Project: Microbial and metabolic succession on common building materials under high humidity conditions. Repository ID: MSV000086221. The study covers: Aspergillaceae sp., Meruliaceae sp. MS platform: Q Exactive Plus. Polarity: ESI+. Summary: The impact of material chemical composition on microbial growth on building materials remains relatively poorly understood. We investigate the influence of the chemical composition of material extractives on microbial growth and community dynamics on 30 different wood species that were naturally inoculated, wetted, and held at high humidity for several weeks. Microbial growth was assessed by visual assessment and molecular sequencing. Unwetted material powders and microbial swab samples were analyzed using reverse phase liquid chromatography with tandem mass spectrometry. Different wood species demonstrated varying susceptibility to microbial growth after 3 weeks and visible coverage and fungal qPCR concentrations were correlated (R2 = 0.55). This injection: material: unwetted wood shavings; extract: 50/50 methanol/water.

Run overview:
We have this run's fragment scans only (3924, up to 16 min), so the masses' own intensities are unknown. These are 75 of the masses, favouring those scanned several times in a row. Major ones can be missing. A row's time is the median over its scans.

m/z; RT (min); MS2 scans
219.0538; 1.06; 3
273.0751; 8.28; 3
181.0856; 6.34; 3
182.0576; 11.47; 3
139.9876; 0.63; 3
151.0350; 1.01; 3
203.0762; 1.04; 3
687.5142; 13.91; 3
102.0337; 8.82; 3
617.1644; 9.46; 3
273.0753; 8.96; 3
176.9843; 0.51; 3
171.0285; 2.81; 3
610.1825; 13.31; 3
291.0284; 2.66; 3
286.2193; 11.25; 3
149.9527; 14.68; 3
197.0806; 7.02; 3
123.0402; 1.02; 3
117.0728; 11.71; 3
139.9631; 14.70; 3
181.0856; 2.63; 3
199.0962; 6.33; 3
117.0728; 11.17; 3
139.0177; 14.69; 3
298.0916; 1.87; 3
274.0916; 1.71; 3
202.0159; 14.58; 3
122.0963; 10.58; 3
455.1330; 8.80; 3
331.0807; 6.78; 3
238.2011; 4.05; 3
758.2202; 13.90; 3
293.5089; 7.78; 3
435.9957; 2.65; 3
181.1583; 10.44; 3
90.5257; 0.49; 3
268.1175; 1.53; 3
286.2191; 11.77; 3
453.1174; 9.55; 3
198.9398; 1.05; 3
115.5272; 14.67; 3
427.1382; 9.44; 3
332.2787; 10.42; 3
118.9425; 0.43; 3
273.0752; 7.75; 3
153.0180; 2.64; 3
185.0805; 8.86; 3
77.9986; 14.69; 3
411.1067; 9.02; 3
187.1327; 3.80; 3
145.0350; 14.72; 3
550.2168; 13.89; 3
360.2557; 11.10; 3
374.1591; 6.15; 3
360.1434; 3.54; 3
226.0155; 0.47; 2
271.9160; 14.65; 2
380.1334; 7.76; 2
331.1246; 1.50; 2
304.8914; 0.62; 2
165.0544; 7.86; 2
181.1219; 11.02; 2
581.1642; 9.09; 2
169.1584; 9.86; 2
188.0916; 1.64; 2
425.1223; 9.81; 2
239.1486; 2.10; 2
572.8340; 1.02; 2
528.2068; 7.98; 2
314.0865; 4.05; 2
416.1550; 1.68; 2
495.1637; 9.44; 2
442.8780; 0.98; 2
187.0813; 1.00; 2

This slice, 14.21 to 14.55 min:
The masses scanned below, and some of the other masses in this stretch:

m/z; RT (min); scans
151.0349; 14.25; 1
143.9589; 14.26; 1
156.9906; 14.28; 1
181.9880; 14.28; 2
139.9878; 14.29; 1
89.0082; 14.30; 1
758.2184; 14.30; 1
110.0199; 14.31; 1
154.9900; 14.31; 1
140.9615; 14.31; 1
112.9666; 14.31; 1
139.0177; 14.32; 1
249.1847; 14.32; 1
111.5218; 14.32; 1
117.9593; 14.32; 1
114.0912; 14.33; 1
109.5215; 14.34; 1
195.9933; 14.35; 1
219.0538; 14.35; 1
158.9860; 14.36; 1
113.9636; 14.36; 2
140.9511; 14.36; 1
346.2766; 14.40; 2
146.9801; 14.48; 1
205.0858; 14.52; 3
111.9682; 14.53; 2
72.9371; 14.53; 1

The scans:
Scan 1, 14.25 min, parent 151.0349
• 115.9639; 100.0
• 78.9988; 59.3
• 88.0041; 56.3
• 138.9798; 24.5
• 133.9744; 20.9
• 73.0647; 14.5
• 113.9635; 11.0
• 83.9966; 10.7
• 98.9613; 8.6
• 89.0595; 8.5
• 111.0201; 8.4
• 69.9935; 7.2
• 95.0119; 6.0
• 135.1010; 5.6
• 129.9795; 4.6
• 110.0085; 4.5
Low-mass fragments fit 95.0119 C5H3O2+. No formula scored well. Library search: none.

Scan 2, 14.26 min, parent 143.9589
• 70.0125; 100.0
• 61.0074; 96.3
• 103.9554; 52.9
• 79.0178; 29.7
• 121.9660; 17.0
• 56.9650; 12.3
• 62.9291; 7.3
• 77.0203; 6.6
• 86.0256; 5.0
Reads as inorganic or metal-containing ion. A better scan would help confirm this.

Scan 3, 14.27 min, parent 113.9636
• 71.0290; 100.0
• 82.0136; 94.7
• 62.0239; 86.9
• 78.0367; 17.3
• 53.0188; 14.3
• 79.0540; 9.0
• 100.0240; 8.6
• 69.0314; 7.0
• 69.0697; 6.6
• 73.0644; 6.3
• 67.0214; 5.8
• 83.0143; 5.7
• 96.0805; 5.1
No formula scored well. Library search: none.

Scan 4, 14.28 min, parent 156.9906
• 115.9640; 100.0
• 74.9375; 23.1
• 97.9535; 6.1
Reads as inorganic or metal-containing ion.

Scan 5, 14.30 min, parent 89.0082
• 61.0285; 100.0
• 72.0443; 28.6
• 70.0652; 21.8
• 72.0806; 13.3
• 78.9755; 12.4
No formula scored well. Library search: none.

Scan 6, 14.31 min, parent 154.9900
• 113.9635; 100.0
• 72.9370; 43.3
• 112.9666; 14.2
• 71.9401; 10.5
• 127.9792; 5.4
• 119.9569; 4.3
Reads as inorganic or metal-containing ion.

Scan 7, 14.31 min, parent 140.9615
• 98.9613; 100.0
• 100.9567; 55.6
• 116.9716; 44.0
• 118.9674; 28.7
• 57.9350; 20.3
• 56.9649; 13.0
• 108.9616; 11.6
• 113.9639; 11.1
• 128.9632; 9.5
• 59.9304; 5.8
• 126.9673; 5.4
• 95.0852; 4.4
Reads as inorganic or metal-containing ion.

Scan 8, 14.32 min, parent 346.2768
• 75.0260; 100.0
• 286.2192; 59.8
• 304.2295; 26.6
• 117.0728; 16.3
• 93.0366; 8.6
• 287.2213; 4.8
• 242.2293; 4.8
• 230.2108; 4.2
Mass differences fit C3H6 to 304.2295. Formula candidates: C19H40NO2S+ 0.80. The first would be C19H39NO2S as [M+H]+. Assuming C19H40NO2S+: assigned product ions: 304.2295 C16H34NO2S+, 286.2192 C16H32NOS+, 230.2108 C13H28NO2+, 117.0728 C6H13S+, 93.0366 C3H9OS+, 75.0260 C3H7S+. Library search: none.

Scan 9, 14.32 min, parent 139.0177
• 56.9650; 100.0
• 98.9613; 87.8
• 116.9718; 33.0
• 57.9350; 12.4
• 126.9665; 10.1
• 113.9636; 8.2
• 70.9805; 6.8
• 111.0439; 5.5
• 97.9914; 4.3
Reads as inorganic or metal-containing ion.

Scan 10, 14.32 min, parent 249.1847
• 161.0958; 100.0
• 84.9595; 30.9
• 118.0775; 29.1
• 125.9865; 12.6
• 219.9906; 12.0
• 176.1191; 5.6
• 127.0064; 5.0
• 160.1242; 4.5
Tentative composition C16H25O2+. May be an in-source fragment.
Assigned peaks:
- 161.0958 C11H13O+ loss of C5H12O
- 118.0775 C9H10+•

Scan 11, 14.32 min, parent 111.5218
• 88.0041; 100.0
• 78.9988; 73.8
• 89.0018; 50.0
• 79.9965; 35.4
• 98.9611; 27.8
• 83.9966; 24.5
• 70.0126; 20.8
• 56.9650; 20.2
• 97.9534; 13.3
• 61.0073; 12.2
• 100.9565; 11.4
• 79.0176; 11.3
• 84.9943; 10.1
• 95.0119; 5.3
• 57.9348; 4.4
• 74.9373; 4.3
No formula scored well. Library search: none.

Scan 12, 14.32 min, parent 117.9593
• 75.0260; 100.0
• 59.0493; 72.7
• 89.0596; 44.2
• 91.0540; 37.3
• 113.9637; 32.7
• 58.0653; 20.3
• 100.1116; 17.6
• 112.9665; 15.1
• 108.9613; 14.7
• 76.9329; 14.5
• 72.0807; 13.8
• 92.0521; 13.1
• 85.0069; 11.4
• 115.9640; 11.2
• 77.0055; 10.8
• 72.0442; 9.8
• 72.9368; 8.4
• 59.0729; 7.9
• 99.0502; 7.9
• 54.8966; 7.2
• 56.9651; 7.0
No formula scored well. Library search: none.

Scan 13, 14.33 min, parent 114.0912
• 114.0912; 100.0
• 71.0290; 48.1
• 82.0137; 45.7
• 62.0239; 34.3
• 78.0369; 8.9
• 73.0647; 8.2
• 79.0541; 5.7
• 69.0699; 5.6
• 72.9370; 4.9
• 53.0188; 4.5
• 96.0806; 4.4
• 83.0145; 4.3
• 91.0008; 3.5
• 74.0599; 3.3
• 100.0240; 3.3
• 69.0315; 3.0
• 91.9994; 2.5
Ion formula C6H12NO+; adduct and structure open. Much of the strong signal is not assigned to this ion.

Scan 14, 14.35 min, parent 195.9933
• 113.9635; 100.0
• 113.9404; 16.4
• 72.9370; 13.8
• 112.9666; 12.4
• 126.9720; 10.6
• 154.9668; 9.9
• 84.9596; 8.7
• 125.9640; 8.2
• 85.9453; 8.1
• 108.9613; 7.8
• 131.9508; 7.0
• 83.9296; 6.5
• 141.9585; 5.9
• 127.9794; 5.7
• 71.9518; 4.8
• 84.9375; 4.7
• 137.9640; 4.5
Reads as inorganic or metal-containing ion.

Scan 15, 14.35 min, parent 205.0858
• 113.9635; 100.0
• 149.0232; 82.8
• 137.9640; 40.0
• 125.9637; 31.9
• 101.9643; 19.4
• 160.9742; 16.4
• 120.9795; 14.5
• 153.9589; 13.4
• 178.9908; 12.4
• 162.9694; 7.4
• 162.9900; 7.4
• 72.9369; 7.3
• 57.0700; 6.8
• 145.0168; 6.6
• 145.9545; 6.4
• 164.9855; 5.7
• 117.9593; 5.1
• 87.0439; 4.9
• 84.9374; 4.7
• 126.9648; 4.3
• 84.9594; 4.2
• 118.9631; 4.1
Tentative composition C12H13O3+. Much of the strong signal is not assigned to this ion.

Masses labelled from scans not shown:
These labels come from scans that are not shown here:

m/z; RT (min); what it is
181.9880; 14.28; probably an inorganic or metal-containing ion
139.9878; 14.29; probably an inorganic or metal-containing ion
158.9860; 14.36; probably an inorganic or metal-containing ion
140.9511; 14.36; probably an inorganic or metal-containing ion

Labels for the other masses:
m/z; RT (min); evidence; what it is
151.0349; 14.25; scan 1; not assigned
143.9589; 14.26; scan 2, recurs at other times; probably an inorganic or metal-containing ion (perhaps background, or a peak's tail)
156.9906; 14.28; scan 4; probably an inorganic or metal-containing ion
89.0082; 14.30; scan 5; not assigned
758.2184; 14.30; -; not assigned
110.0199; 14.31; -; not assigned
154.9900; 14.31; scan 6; probably an inorganic or metal-containing ion
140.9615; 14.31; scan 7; probably an inorganic or metal-containing ion
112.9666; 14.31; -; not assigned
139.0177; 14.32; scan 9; probably an inorganic or metal-containing ion
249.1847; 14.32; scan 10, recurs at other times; tentatively C16H25O2+ (perhaps background, or a peak's tail)
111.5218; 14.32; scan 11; not assigned
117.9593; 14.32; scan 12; not assigned
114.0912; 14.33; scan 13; probably C6H12NO+ (the spectrum may be mixed)
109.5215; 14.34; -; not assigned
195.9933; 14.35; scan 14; probably an inorganic or metal-containing ion
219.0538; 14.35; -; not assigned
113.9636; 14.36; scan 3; not assigned
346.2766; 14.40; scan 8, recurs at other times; not assigned (perhaps background, or a peak's tail)
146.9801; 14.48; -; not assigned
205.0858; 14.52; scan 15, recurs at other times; tentatively C12H13O3+ (the spectrum may be mixed) (perhaps background, or a peak's tail)
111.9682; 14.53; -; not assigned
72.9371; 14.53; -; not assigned